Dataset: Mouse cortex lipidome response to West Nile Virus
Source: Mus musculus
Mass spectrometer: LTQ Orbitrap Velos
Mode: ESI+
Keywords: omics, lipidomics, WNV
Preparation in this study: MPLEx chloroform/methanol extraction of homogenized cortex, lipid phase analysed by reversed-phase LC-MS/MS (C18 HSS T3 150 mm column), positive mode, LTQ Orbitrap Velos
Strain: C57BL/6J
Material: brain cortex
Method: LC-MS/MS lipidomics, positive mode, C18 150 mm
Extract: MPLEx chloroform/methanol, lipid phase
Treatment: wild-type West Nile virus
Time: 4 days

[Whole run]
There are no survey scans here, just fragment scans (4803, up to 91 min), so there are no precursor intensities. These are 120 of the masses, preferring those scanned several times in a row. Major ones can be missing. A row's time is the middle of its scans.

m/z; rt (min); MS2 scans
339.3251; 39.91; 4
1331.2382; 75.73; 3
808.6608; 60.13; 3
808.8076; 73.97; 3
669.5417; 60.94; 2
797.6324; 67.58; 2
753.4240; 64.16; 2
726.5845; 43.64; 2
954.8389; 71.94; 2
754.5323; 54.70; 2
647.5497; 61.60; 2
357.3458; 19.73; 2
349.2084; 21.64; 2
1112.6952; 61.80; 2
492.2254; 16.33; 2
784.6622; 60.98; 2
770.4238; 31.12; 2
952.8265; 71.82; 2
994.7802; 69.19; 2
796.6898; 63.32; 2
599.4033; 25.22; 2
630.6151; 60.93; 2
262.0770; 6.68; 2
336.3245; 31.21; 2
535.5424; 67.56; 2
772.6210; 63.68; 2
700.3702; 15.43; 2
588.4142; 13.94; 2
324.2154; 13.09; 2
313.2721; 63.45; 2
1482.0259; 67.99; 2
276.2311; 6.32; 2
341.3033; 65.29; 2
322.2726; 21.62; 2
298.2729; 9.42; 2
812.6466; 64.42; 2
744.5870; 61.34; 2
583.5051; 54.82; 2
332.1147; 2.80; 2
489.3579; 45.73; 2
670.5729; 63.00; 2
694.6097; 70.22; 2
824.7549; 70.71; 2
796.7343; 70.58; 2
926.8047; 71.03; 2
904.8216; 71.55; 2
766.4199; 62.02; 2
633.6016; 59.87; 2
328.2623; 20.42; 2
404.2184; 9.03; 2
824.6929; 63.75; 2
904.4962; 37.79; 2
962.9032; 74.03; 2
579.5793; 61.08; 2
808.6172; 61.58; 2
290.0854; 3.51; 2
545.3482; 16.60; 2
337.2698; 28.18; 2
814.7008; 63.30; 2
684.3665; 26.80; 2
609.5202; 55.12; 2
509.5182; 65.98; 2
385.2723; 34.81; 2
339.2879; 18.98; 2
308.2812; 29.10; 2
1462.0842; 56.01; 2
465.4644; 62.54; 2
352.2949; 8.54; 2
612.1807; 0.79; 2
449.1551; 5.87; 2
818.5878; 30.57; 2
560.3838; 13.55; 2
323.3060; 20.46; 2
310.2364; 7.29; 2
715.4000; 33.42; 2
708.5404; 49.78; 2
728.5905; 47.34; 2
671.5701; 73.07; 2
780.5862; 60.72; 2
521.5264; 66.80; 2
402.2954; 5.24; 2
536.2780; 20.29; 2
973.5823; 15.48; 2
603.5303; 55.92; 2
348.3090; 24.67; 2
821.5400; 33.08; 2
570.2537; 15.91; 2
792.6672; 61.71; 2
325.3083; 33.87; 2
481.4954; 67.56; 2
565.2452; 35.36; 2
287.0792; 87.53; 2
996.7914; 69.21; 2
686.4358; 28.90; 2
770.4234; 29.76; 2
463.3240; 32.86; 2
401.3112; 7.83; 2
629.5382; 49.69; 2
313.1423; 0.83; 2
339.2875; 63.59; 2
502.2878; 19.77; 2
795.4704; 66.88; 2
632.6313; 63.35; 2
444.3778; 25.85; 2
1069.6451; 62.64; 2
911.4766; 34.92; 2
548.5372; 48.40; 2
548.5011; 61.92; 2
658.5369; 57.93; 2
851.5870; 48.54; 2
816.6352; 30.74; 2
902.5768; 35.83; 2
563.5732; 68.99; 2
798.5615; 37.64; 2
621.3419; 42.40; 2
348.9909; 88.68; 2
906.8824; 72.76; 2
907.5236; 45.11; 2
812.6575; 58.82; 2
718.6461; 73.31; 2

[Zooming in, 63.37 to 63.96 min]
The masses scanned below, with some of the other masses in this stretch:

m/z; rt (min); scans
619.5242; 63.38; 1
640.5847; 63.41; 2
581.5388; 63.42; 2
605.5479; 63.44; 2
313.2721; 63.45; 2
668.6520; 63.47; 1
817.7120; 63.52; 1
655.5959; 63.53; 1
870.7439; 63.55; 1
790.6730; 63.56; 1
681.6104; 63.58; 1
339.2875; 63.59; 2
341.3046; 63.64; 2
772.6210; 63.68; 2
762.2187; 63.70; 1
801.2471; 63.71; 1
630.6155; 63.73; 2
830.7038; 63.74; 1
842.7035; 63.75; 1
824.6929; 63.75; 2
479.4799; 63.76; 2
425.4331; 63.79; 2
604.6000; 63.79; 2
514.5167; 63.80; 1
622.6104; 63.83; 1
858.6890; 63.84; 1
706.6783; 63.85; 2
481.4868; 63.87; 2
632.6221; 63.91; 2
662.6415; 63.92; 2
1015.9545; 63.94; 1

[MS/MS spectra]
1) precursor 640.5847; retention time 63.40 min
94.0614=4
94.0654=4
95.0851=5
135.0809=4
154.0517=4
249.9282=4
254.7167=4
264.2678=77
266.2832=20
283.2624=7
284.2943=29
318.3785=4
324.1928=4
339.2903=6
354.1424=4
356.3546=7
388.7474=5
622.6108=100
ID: Ion formula probably C39H78NO5+. Likely class: Sphingolipids.
Assigned peaks: 95.0851 = C7H11+; 264.2678 = C18H34N+; 266.2832 = C18H36N+; 283.2624 = C18H35O2+; 284.2943 = C18H38NO+; 339.2903 = C21H39O3+

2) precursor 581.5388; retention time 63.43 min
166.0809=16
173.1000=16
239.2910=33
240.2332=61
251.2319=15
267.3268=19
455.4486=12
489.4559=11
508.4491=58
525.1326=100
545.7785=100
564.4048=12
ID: Ion formula probably C37H71O4+. What was isolated is the M+2 isotope of that ion.

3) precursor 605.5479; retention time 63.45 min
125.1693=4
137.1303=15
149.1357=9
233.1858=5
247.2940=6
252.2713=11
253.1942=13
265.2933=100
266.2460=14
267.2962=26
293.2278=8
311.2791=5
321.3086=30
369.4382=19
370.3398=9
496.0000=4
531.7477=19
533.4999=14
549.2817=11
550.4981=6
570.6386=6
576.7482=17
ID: Ion formula probably C39H73O4+.

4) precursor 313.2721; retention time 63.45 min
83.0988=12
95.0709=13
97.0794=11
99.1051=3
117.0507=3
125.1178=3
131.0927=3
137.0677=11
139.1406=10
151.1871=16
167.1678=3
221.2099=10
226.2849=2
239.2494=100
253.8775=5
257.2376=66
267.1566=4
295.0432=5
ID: Composition C19H37O3+; not identified further. This scan alone may not settle the call. Much of the strong signal is not assigned to this ion.

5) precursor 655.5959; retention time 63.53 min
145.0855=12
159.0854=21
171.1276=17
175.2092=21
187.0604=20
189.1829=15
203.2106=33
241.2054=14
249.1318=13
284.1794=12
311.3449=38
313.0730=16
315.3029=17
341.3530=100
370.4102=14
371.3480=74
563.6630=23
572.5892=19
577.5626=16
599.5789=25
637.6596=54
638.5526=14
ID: Ion formula probably C39H79N2O5+. This scan alone may not settle the call.

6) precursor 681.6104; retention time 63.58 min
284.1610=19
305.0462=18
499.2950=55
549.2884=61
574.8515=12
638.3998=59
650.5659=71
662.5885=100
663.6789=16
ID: Ion formula probably C41H81N2O5+. This scan alone may not settle the call.

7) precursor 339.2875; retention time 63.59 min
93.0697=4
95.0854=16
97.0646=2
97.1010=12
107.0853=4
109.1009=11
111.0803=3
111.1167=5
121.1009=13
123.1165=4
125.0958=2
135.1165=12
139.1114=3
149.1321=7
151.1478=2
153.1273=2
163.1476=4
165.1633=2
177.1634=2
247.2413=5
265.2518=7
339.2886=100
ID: Likely formula C21H40O4 ([M+H-H2O]+, ion C21H39O3+).
Assigned peaks: 93.0697 = C7H9+; 95.0854 = C7H11+; 97.0646 = C6H9O+; 97.1010 = C7H13+; 107.0853 = C8H11+; 109.1009 = C8H13+; 111.0803 = C7H11O+; 111.1167 = C8H15+; 121.1009 = C9H13+; 123.1165 = C9H15+; 125.0958 = C8H13O+; 135.1165 = C10H15+; 139.1114 = C9H15O+; 149.1321 = C11H17+ (C10H22O3 lost); 151.1478 = C11H19+ (C10H20O3 lost); 153.1273 = C10H17O+ (C11H22O2 lost); 163.1476 = C12H19+ (C9H20O3 lost); 165.1633 = C12H21+ (C9H18O3 lost); 177.1634 = C13H21+ (C8H18O3 lost); 247.2413 = C18H31+ (C3H8O3 lost); 265.2518 = C18H33O+ (C3H6O2 lost); 339.2886 = precursor

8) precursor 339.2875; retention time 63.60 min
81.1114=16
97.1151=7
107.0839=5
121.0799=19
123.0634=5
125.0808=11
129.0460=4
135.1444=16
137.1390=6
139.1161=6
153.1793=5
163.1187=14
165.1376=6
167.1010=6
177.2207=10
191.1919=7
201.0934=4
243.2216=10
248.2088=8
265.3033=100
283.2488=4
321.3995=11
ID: Composition C21H39O3+; not identified further. This scan alone may not settle the call. Much of the strong signal is not assigned to this ion.

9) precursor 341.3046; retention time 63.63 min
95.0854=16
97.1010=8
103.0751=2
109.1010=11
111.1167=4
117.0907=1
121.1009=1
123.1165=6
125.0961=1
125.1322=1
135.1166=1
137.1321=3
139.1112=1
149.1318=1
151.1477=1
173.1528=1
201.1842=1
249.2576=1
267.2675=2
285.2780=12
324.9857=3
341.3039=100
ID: Probably MG 18:0, C21H42O4, as [M+H-H2O]+.
Assigned peaks: 95.0854 = C7H11+; 97.1010 = C7H13+; 103.0751 = C5H11O2+; 109.1010 = C8H13+; 111.1167 = C8H15+; 117.0907 = C6H13O2+; 121.1009 = C9H13+; 123.1165 = C9H15+; 125.0961 = C8H13O+; 125.1322 = C9H17+; 135.1166 = C10H15+; 137.1321 = C10H17+; 139.1112 = C9H15O+; 149.1318 = C11H17+; 151.1477 = C11H19+ (C10H22O3 lost); 249.2576 = C18H33+ (C3H8O3 lost); 267.2675 = C18H35O+ (C3H6O2 lost); 285.2780 = C18H37O2+ (C3H4O lost); 341.3039 = precursor

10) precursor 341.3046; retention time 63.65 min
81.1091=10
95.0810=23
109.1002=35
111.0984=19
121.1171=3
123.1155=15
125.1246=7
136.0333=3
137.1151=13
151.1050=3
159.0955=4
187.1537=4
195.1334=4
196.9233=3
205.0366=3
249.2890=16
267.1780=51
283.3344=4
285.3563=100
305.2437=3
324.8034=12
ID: Composition C21H41O3+; not identified further. This scan alone may not settle the call. Much of the strong signal is not assigned to this ion.

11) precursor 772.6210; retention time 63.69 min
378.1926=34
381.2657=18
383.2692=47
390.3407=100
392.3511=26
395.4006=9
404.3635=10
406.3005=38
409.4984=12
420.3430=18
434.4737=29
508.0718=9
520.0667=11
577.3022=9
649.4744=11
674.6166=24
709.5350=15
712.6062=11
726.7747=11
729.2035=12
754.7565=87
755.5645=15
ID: Composition C44H87NO7P+; not identified further. This scan alone may not settle the call.

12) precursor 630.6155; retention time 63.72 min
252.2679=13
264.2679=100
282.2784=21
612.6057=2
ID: A weak lead: Cer 42:2;O2, C42H81NO3, [M+H-H2O]+.
Assigned peaks: 252.2679 = C17H34N+; 264.2679 = C18H34N+; 282.2784 = C18H36NO+

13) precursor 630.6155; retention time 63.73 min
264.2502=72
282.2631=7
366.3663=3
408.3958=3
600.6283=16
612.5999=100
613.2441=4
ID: Composition C42H80NO2+; not identified further. This scan alone may not settle the call.

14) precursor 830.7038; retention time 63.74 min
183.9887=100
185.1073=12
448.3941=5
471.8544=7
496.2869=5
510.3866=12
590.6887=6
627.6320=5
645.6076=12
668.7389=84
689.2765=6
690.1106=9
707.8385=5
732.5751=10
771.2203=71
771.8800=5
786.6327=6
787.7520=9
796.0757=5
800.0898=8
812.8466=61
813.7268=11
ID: Ion formula probably C48H96NO9+. This scan alone may not settle the call.

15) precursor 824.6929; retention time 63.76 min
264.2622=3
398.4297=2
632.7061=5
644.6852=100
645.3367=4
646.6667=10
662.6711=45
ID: Composition C49H94NO8+; not identified further. This scan alone may not settle the call.

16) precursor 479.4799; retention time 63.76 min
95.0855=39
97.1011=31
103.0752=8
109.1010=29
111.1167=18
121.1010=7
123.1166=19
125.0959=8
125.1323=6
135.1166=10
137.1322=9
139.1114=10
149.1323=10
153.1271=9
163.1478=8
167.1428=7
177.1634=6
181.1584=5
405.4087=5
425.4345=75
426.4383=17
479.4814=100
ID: Ion formula probably C32H63O2+.
Assigned peaks: 95.0855 = C7H11+; 97.1011 = C7H13+; 103.0752 = C5H11O2+; 109.1010 = C8H13+; 111.1167 = C8H15+; 121.1010 = C9H13+; 123.1166 = C9H15+; 125.0959 = C8H13O+; 125.1323 = C9H17+; 135.1166 = C10H15+; 137.1322 = C10H17+; 139.1114 = C9H15O+; 149.1323 = C11H17+; 153.1271 = C10H17O+; 163.1478 = C12H19+; 167.1428 = C11H19O+; 177.1634 = C13H21+; 181.1584 = C12H21O+; 405.4087 = C28H53O+ (C4H10O lost); 425.4345 = C28H57O2+ (C4H6 lost); 479.4814 = precursor

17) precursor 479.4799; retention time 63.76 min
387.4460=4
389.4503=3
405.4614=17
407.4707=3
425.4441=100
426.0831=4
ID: Ion formula probably C32H63O2+. This scan alone may not settle the call.

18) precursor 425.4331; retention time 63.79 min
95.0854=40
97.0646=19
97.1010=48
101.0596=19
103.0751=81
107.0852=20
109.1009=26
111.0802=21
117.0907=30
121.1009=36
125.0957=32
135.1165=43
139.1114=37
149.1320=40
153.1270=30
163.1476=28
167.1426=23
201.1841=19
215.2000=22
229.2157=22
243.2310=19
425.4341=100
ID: Composition C28H57O2+; not identified further.
Assigned peaks: 95.0854 = C7H11+; 97.0646 = C6H9O+; 97.1010 = C7H13+; 101.0596 = C5H9O2+; 103.0751 = C5H11O2+; 107.0852 = C8H11+; 109.1009 = C8H13+; 111.0802 = C7H11O+; 117.0907 = C6H13O2+; 121.1009 = C9H13+; 125.0957 = C8H13O+; 135.1165 = C10H15+; 139.1114 = C9H15O+; 149.1320 = C11H17+; 153.1270 = C10H17O+; 163.1476 = C12H19+; 167.1426 = C11H19O+; 201.1841 = C12H25O2+; 215.2000 = C13H27O2+; 229.2157 = C14H29O2+ (C14H28 lost); 243.2310 = C15H31O2+ (C13H26 lost); 425.4341 = precursor

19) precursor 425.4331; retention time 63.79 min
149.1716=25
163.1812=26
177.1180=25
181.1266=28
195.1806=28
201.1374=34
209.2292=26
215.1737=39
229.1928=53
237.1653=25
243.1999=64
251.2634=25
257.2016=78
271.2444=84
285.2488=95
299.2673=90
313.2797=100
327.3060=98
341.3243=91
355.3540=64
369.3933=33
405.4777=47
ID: Ion formula probably C28H57O2+. Much of the strong signal is not assigned to this ion.

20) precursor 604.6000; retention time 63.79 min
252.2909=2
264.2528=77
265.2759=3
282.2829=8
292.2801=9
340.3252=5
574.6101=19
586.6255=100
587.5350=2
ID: Ion formula probably C40H78NO2+. This scan alone may not settle the call. Much of the strong signal is not assigned to this ion.

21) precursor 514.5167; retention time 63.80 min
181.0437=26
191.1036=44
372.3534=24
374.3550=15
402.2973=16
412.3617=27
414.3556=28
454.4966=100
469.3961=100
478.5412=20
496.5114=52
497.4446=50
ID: Ion formula probably C32H68NO3+. This scan alone may not settle the call.

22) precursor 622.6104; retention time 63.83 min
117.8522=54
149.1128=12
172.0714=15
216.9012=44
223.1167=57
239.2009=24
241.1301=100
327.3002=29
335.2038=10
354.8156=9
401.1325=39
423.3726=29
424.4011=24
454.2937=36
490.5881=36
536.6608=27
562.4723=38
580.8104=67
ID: Ion formula probably C40H80NO3+. This scan alone may not settle the call.

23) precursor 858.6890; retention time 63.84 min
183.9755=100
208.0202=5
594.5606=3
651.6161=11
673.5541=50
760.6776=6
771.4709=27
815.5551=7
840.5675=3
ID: Ion formula probably C49H97NO8P+. This scan alone may not settle the call.
Assigned peaks: 208.0202 = C2H11NO8P+; 673.5541 = C39H78O6P+ (C10H19NO2 lost); 760.6776 = C48H90NO5+

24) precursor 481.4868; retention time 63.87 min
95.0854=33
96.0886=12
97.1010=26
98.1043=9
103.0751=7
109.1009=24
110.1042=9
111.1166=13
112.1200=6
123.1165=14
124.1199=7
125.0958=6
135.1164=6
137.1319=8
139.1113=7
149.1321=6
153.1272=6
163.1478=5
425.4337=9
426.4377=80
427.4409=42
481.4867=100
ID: Fragments with one fitting formula: 163.1478 C12H19+, 153.1272 C10H17O+, 149.1321 C11H17+, 137.1319 C10H17+, 135.1164 C10H15+, 125.0958 C8H13O+, 123.1165 C9H15+, 111.1166 C8H15+, 109.1009 C8H13+, 103.0751 C5H11O2+, 97.1010 C7H13+, 95.0854 C7H11+.

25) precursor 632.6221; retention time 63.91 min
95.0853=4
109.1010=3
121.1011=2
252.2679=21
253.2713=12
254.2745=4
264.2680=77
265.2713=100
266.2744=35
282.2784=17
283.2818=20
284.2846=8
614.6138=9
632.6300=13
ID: Ion formula probably C42H80NO2+. What was isolated is the M+2 isotope of that ion.

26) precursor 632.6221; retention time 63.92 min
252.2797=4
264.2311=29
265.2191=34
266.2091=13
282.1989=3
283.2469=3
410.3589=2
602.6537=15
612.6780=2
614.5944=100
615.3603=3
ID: Ion formula probably C42H80NO2+. What was isolated is the M+2 isotope of that ion.

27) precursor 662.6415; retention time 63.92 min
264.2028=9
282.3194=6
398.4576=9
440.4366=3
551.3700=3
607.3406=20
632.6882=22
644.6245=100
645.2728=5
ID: Ion formula probably C43H84NO3+.

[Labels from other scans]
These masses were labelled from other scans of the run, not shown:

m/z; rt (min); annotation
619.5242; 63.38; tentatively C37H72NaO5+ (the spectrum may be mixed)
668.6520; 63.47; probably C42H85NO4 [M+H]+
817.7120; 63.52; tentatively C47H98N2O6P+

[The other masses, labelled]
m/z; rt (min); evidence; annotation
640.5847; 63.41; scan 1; tentatively C39H78NO5+
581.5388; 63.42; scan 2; perhaps an isotope peak of C37H71O4+
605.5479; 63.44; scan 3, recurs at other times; tentatively C39H73O4+ (perhaps background, or a peak's tail)
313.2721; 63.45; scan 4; probably C19H37O3+ (the spectrum may be mixed)
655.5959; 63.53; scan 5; tentatively C39H79N2O5+
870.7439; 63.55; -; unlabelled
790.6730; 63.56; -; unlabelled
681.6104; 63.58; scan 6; tentatively C41H81N2O5+
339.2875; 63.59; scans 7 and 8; probably C21H40O4 [M+H-H2O]+
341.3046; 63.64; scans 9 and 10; likely MG 18:0, C21H42O4 [M+H-H2O]+
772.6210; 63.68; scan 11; probably C44H87NO7P+
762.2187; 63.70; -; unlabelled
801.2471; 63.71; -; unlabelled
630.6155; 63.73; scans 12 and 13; tentatively Cer 42:2;O2, C42H81NO3 [M+H-H2O]+
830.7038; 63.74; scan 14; tentatively C48H96NO9+
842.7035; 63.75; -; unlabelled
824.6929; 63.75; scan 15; probably C49H94NO8+
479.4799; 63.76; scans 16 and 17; tentatively C32H63O2+
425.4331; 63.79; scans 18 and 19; C28H57O2+
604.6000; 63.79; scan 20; tentatively C40H78NO2+ (the spectrum may be mixed)
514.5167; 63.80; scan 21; tentatively C32H68NO3+
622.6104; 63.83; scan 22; tentatively C40H80NO3+
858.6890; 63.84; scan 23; tentatively C49H97NO8P+
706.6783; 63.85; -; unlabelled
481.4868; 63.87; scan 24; unlabelled
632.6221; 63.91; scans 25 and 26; perhaps an isotope peak of C42H80NO2+
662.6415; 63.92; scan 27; tentatively C43H84NO3+
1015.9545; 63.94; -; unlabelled